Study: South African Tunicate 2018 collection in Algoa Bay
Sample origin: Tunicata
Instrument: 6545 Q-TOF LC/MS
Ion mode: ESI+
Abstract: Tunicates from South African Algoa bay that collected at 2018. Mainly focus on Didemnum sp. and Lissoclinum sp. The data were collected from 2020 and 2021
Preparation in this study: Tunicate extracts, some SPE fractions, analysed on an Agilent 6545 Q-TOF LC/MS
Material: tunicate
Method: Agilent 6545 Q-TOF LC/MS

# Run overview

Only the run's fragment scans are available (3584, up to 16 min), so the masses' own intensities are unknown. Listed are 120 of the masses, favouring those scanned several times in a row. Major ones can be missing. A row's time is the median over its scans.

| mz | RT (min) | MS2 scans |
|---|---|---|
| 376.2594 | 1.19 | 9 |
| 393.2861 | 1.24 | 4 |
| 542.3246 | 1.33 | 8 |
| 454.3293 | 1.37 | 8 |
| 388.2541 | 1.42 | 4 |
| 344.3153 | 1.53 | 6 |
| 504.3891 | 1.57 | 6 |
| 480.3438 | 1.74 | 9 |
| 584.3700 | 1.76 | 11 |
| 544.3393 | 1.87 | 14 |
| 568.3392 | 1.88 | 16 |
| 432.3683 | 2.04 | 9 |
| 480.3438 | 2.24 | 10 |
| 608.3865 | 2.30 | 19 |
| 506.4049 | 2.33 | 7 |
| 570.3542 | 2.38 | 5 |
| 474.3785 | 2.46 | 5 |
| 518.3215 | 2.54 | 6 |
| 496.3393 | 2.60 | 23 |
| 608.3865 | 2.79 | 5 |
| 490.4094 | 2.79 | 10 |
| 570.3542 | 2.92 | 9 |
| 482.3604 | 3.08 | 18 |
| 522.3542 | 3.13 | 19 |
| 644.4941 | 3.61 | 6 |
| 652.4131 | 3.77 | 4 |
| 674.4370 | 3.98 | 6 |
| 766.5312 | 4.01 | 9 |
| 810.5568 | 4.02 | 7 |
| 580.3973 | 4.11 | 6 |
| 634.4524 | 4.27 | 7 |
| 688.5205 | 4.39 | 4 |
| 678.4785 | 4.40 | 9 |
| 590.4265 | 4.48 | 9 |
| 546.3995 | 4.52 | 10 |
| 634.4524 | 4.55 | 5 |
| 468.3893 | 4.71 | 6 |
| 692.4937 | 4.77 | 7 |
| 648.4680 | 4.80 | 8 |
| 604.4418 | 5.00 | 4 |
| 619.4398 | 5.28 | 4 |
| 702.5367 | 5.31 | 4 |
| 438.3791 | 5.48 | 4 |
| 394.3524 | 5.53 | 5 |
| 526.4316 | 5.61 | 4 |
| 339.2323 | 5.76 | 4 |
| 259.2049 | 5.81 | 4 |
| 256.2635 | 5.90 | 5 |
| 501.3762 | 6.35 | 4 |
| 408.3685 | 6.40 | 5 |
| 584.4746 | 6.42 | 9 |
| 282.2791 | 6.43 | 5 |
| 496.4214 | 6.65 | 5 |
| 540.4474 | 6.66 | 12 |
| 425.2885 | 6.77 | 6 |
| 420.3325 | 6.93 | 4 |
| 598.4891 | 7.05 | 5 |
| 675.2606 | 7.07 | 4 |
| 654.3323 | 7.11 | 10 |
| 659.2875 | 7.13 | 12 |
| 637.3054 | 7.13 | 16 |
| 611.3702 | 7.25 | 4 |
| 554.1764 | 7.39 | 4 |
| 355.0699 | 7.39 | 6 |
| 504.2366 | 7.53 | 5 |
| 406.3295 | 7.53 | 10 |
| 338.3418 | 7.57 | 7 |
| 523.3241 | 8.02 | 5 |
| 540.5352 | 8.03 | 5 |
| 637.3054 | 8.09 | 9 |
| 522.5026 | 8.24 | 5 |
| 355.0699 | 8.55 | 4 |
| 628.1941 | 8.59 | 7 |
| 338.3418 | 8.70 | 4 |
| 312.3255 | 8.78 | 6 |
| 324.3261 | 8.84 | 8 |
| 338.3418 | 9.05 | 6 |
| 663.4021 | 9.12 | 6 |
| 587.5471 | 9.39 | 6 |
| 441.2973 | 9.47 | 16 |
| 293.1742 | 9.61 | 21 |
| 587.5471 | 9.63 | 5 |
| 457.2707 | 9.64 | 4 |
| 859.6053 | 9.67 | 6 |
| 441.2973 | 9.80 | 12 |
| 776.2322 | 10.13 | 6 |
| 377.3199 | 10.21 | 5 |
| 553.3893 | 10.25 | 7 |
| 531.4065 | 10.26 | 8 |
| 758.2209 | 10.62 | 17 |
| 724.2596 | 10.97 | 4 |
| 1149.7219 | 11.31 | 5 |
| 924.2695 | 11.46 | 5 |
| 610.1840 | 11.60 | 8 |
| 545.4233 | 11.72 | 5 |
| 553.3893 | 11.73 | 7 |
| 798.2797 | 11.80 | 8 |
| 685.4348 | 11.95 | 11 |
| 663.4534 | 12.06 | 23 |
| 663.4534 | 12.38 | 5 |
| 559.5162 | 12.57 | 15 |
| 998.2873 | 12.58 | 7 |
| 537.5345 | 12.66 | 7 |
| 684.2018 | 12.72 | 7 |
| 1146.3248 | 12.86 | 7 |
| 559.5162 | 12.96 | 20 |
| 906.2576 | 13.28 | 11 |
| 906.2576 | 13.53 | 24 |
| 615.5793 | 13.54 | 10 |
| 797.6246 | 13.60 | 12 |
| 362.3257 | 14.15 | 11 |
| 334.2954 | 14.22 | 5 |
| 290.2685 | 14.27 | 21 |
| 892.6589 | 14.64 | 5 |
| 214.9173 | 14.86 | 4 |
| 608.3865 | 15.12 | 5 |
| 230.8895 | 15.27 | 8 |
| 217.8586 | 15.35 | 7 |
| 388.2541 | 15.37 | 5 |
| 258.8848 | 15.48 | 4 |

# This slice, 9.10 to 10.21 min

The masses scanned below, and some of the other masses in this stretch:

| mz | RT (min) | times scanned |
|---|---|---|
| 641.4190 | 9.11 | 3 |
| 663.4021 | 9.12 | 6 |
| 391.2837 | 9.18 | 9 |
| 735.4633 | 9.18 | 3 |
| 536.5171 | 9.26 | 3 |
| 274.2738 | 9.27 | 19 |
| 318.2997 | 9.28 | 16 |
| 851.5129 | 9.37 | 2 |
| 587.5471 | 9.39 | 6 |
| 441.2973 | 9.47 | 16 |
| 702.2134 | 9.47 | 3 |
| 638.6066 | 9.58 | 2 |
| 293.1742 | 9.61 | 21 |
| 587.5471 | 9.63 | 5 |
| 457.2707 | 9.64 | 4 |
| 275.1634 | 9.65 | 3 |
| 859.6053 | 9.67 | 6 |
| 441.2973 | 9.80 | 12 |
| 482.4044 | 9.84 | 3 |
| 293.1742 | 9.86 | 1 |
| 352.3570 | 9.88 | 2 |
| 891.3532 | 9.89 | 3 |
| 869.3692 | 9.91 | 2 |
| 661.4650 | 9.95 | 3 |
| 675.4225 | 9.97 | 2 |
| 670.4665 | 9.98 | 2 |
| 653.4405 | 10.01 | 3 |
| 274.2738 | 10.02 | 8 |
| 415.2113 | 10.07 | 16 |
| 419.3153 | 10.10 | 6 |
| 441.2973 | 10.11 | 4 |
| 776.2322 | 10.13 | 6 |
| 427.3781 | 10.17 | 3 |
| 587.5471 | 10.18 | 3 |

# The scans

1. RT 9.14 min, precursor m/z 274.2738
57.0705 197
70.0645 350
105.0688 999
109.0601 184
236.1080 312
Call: Tentative composition C16H36NO2+.

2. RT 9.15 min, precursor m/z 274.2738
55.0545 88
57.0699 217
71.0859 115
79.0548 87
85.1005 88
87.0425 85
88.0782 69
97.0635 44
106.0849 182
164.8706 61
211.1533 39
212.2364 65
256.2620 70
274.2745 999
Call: C16H36NO2+; most likely C16H35NO2 as [M+H]+. No structure assigned.
Candidates, with the chance of each:
- Lauryldiethanolamine, CCCCCCCCCCCCN(CCO)CCO as [M+H]+ 17%
- Palmitic acid, CCCCCCCCCCCCCCCC(=O)O as [M+NH4]+ 7%
- Methyl pentadecanoate, CCCCCCCCCCCCCCC(=O)OC as [M+NH4]+ 4%
- none of these 72%
Peak formulas, by exact mass:
- 55.0545 C4H7+
- 57.0699 C4H9+
- 71.0859 C5H11+
- 79.0548 C6H7+
- 85.1005 C6H13+ (loss of C10H23NO2)
- 212.2364 C14H30N+ (loss of C2H6O2)
- 256.2620 C16H34NO+ (loss of H2O)
- 274.2745 precursor

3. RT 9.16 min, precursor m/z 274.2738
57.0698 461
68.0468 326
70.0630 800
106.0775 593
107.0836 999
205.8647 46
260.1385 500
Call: The ion is C16H36NO2+. Some main peaks are unassigned, so the spectrum may be mixed.

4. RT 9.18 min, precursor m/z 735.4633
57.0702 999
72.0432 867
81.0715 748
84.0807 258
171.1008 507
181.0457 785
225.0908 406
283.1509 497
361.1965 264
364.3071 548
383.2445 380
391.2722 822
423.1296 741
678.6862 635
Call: By mass alone: 84.0807 C5H10N+, 57.0702 C4H9+. Possible markers: 84.0807 (lysine or pipecolate immonium).

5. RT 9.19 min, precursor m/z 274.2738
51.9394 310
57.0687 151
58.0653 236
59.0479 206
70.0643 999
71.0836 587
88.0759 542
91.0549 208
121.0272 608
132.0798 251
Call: C16H36NO2+; most likely C16H35NO2 as [M+H]+. No structure assigned.

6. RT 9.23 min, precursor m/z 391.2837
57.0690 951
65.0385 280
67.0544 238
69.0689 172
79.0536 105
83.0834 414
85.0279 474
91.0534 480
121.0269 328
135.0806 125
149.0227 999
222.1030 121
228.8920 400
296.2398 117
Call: [M+H]+ of C24H38O4; a weak lead is Diisooctyl phthalate, CC(C)CCCCCOC(=O)c1ccccc1C(=O)OCCCCCC(C)C or something close to it. Likely class: Benzene and substituted derivatives.
Candidates for C24H38O4 [M+H]+, with the chance of each:
- Diisooctyl phthalate, CC(C)CCCCCOC(=O)c1ccccc1C(=O)OCCCCCC(C)C 11%
- Dioctyl Phthalate, CCCCCCCCOC(=O)c1ccccc1C(=O)OCCCCCCCC 9%
- CCCCCCC(C)OC(=O)c1ccccc1C(=O)OC(C)CCCCCC 6%
- CC(C)CCCCCCCOC(=O)c1ccccc1C(=O)OCCCC(C)C 5%
- none of these 69%
Peak formulas, by exact mass:
- 57.0690 C4H9+
- 65.0385 C5H5+
- 67.0544 C5H7+
- 69.0689 C5H9+
- 79.0536 C6H7+
- 85.0279 C4H5O2+
- 91.0534 C7H7+
- 135.0806 C9H11O+
- 149.0227 C8H5O3+

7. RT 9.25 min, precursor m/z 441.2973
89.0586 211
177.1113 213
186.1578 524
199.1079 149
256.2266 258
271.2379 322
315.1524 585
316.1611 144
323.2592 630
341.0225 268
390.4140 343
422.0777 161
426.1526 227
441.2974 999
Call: Tentative composition C26H42NaO4+.

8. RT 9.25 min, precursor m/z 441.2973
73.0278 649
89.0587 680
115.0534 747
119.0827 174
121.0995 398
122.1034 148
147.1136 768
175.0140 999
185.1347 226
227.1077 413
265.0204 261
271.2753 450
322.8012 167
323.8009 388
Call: Tentative composition C26H42NaO4+. Likely class: Steroids and steroid derivatives.
Peak formulas, by exact mass:
- 73.0278 C3H5O2+
- 115.0534 C9H7+
- 227.1077 C15H15O2+

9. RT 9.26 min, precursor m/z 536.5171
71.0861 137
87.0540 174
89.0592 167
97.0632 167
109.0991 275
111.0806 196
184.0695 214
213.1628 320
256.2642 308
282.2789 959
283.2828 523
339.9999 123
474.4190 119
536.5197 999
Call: By mass alone: 111.0806 C7H11O+, 89.0592 C4H9O2+, 71.0861 C5H11+. Possible markers: 89.0592 (polyethylene glycol unit).

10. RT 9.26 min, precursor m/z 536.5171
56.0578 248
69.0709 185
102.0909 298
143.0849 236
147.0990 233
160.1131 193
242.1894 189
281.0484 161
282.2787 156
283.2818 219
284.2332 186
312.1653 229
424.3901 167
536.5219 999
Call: By mass alone: 143.0849 C11H11+.

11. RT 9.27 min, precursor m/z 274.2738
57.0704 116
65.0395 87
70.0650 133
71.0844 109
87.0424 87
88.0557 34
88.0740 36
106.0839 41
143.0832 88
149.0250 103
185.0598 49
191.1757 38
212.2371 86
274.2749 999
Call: C16H36NO2+; most likely C16H35NO2 as [M+H]+. No structure assigned.

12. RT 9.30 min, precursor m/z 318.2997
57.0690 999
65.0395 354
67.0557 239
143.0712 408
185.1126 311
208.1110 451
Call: The ion is C18H40NO3+.

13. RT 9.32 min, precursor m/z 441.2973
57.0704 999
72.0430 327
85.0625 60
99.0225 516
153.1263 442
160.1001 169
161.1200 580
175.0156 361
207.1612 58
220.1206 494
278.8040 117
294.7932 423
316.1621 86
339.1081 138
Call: [M+Na]+ of C26H42O4; a weak lead is Diisononyl phthalate, CC(C)CCCCCCOC(=O)c1ccccc1C(=O)OCCCCCCC(C)C or something close to it. A better scan would help confirm this.
Candidates for C26H42O4 [M+Na]+, with the chance of each:
- Diisononyl phthalate, CC(C)CCCCCCOC(=O)c1ccccc1C(=O)OCCCCCCC(C)C 41%
- Bis(3,5,5-trimethylhexyl) phthalate, CC(CCOC(=O)c1ccccc1C(=O)OCCC(C)CC(C)(C)C)CC(C)(C)C 14%
- bis(2-ethylheptyl) benzene-1,2-dicarboxylate, CCCCCC(CC)COC(=O)c1ccccc1C(=O)OCC(CC)CCCCC 6%
- bis(2,4-dimethylheptyl) benzene-1,2-dicarboxylate, CCCC(C)CC(C)COC(=O)c1ccccc1C(=O)OCC(C)CC(C)CCC 5%
- Dinonyl phthalate, CCCCCCCCCOC(=O)c1ccccc1C(=O)OCCCCCCCCC 5%
- none of these 29%
Peak formulas, by exact mass:
- 57.0704 C4H9+
- 153.1263 C10H17O+

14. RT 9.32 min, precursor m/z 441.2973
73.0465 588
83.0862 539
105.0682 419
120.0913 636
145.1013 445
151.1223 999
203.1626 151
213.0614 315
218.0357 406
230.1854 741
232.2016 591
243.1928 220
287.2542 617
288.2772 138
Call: The ion is C26H42NaO4+. A better scan would help confirm this.

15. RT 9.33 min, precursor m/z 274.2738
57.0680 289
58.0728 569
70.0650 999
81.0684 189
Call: Tentative composition C16H36NO2+.

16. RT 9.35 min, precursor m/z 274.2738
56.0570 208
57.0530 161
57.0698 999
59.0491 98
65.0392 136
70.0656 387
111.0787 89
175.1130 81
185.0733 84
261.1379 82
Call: [M+H]+ of C16H35NO2; a weak lead is Lauryldiethanolamine, CCCCCCCCCCCCN(CCO)CCO or something close to it.
Candidates for C16H35NO2 [M+H]+, with the chance of each:
- Lauryldiethanolamine, CCCCCCCCCCCCN(CCO)CCO 44%
- none of these 56%
Peak formulas, by exact mass:
- 57.0698 C4H9+
- 59.0491 C3H7O+
- 65.0392 C5H5+
- 70.0656 C4H8N+

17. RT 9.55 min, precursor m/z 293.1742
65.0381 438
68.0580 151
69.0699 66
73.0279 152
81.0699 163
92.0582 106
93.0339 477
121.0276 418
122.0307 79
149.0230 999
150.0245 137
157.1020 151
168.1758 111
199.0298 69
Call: C17H25O4+; most likely C17H24O4 as [M+H]+. No structure assigned.
Candidates for C17H24O4 [M+H]+, with the chance of each:
- monoisononyl phthalate, CC(C)CCCCCCOC(=O)c1ccccc1C(=O)O 12%
- 2-nonoxycarbonylbenzoic acid, CCCCCCCCCOC(=O)c1ccccc1C(=O)O 8%
- none of these 80%
Peak formulas, by exact mass:
- 65.0381 C5H5+
- 69.0699 C5H9+
- 73.0279 C3H5O2+
- 81.0699 C6H9+
- 93.0339 C6H5O+
- 121.0276 C7H5O2+ (loss of C10H20O2)
- 149.0230 C8H5O3+ (loss of C9H20O)
- 157.1020 C12H13+ (loss of C5H12O4)

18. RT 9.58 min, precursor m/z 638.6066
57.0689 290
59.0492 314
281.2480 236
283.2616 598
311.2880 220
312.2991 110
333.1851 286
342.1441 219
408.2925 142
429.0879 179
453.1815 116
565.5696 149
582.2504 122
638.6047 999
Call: Tentative composition C40H80NO4+.

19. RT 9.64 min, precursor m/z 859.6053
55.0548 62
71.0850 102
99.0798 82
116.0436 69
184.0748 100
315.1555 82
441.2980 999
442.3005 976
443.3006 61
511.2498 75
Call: The ion is C52H84NaO8+. Likely class: Benzene and substituted derivatives.
Peak formulas, by exact mass:
- 55.0548 C4H7+
- 71.0850 C5H11+
- 99.0798 C6H11O+
- 315.1555 C17H24NaO4+

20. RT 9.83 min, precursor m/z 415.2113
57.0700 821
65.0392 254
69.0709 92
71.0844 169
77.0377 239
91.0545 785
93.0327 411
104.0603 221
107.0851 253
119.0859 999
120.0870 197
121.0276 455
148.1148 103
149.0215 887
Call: The ion is C24H31O6+. A better scan would help confirm this.
Candidates, with the chance of each:
- Schizandrin, COc1cc2c(c(OC)c1OC)-c1c(cc(OC)c(OC)c1OC)CC(C)(O)C(C)C2 as [M+H-H2O]+ 26%
- CCc1ccc(C2OC3COC(c4ccc(CC)cc4)OC3C(C(O)CO)O2)cc1 as [M+H]+ 17%
- none of these 57%
Peak formulas, by exact mass:
- 57.0700 C4H9+
- 65.0392 C5H5+
- 77.0377 C6H5+
- 91.0545 C7H7+
- 93.0327 C6H5O+
- 107.0851 C8H11+
- 119.0859 C9H11+
- 121.0276 C7H5O2+

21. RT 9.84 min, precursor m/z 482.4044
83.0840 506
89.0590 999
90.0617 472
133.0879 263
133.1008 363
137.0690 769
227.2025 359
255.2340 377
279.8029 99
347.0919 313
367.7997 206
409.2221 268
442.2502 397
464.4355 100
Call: By mass alone: 133.1008 C10H13+, 89.0590 C4H9O2+. Possible markers: 89.0590 (polyethylene glycol unit).

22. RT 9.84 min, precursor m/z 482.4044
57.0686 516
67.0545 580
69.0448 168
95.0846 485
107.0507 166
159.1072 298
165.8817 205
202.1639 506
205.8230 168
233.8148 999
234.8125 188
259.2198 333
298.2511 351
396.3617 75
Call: By mass alone: 95.0846 C7H11+, 69.0448 C3H5N2+, 67.0545 C5H7+.

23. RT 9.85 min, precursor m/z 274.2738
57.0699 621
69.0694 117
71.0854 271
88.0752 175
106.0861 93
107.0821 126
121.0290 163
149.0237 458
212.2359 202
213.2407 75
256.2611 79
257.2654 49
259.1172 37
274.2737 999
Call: The ion is C16H36NO2+.
Peak formulas, by exact mass:
- 57.0699 C4H9+
- 69.0694 C5H9+
- 71.0854 C5H11+
- 88.0752 C4H10NO+ (loss of C12H26O)
- 106.0861 C4H12NO2+ (loss of C12H24)
- 274.2737 precursor

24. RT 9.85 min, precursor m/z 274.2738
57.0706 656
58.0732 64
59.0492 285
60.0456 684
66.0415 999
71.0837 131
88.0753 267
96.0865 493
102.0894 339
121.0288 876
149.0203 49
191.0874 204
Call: Tentative composition C16H36NO2+.

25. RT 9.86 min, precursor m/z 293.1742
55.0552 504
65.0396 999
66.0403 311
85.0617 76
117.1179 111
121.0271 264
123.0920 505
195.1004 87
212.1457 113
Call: The ion is C17H25O4+. A better scan would help confirm this.

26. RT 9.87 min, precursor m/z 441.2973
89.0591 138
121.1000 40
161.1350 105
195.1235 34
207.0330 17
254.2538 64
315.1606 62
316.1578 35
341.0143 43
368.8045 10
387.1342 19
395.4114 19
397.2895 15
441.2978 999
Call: Tentative composition C26H42NaO4+. A better scan would help confirm this.

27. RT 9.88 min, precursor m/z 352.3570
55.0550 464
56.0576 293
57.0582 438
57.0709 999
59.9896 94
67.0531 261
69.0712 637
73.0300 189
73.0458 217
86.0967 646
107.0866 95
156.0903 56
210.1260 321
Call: Tentative composition C23H46NO+.

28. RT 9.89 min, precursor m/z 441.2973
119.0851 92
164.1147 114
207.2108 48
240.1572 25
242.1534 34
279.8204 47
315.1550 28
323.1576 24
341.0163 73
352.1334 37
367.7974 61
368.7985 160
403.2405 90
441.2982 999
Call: Tentative composition C26H42NaO4+. A better scan would help confirm this.

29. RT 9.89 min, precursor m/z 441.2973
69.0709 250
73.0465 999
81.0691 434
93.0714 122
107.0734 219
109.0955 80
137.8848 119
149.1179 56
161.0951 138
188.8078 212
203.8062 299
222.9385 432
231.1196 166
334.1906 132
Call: Tentative composition C26H42NaO4+. Some main peaks are unassigned, so the spectrum may be mixed.

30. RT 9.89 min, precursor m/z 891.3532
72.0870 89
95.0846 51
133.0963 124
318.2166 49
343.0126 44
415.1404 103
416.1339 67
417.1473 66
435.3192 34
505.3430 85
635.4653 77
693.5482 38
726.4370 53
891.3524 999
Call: C53H58NaO7P2+; most likely C53H58O7P2 as [M+Na]+. No structure assigned. This ion alone may not settle the call.
Peak formulas, by exact mass:
- 95.0846 C7H11+
- 415.1404 C17H30NaO6P2+
- 891.3524 precursor

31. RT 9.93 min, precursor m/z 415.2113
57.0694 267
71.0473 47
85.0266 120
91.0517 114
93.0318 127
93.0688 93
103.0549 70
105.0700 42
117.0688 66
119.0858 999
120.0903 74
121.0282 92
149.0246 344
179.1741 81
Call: The ion is C24H31O6+. A better scan would help confirm this.
Candidates, with the chance of each:
- Schizandrin, COc1cc2c(c(OC)c1OC)-c1c(cc(OC)c(OC)c1OC)CC(C)(O)C(C)C2 as [M+H-H2O]+ 29%
- CCc1ccc(C2OC3COC(c4ccc(CC)cc4)OC3C(C(O)CO)O2)cc1 as [M+H]+ 18%
- none of these 53%
Peak formulas, by exact mass:
- 57.0694 C4H9+
- 103.0549 C8H7+
- 105.0700 C8H9+
- 119.0858 C9H11+
- 121.0282 C7H5O2+

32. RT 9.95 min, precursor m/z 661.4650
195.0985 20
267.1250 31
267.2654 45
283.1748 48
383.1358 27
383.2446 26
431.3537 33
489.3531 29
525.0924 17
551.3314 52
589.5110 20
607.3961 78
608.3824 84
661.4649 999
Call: The ion is C37H66NaO8+. A better scan would help confirm this.

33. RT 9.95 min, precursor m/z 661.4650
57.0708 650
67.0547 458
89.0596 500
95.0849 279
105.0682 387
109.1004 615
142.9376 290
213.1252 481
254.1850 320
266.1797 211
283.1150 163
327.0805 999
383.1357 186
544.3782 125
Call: Tentative composition C37H66NaO8+. A better scan would help confirm this.
Peak formulas, by exact mass:
- 57.0708 C4H9+
- 67.0547 C5H7+
- 95.0849 C7H11+
- 109.1004 C8H13+
- 213.1252 C13H18NaO+
- 283.1150 C12H20NaO6+

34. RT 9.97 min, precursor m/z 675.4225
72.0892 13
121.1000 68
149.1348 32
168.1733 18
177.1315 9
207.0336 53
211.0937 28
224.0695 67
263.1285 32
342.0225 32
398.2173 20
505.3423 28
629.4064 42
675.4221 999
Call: Tentative composition C40H60NaO7+. This ion alone may not settle the call.

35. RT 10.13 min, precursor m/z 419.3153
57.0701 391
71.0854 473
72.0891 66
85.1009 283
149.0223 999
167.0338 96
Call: By mass alone: 85.1009 C6H13+, 71.0854 C5H11+, 57.0701 C4H9+.

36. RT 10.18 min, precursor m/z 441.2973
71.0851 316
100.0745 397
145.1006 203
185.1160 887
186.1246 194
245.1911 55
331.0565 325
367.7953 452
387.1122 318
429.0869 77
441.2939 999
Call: By mass alone: 145.1006 C11H13+, 71.0851 C5H11+.

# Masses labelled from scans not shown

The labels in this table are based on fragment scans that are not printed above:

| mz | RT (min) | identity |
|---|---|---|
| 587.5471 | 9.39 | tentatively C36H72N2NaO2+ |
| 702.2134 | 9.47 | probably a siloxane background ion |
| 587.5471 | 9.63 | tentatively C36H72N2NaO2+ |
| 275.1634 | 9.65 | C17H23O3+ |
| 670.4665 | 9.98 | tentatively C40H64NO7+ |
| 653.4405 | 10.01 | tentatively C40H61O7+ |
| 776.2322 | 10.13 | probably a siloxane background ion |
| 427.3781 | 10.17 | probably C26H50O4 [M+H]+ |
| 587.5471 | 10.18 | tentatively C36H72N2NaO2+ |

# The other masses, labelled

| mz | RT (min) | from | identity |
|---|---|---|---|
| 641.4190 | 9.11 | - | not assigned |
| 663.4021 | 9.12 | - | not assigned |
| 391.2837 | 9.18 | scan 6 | tentatively Diisooctyl phthalate or an isomer, C24H38O4 [M+H]+, usually a lab contaminant |
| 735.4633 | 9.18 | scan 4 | not assigned |
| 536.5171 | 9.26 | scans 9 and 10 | not assigned |
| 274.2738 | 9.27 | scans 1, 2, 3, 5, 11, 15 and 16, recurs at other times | tentatively Lauryldiethanolamine or an isomer, C16H35NO2 [M+H]+, usually a lab contaminant (perhaps background, or a peak's tail) |
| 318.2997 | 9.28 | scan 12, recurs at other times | probably C18H40NO3+ (perhaps background, or a peak's tail) |
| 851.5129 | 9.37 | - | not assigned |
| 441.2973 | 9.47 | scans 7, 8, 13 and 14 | tentatively Diisononyl phthalate or an isomer, C26H42O4 [M+Na]+, usually a lab contaminant |
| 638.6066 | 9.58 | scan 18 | tentatively C40H80NO4+ |
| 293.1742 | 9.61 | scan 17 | probably C17H24O4 [M+H]+ |
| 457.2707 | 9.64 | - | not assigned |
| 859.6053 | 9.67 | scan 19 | C52H84NaO8+ |
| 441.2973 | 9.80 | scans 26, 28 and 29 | tentatively C26H42NaO4+ |
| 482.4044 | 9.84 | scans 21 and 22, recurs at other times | not assigned (perhaps background, or a peak's tail) |
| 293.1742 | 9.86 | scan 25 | probably C17H25O4+ |
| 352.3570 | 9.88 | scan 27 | tentatively C23H46NO+ |
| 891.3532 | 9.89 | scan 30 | probably C53H58O7P2 [M+Na]+ |
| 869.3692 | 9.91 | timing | probably [M+H]+ of the molecule that gives 891.3532 (C53H58O7P2) |
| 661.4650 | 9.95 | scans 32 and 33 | probably C37H66NaO8+ |
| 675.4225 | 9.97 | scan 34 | tentatively C40H60NaO7+ |
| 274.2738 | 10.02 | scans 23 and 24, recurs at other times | C16H36NO2+ (perhaps background, or a peak's tail) |
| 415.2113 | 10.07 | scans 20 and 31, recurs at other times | probably C24H31O6+ (perhaps background, or a peak's tail) |
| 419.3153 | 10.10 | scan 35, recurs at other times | not assigned (perhaps background, or a peak's tail) |
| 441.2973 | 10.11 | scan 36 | not assigned |

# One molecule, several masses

- At 9.89 min, 2 masses probably come from one molecule, C53H58O7P2: 891.3532 [M+Na]+ and 869.3692 [M+H]+.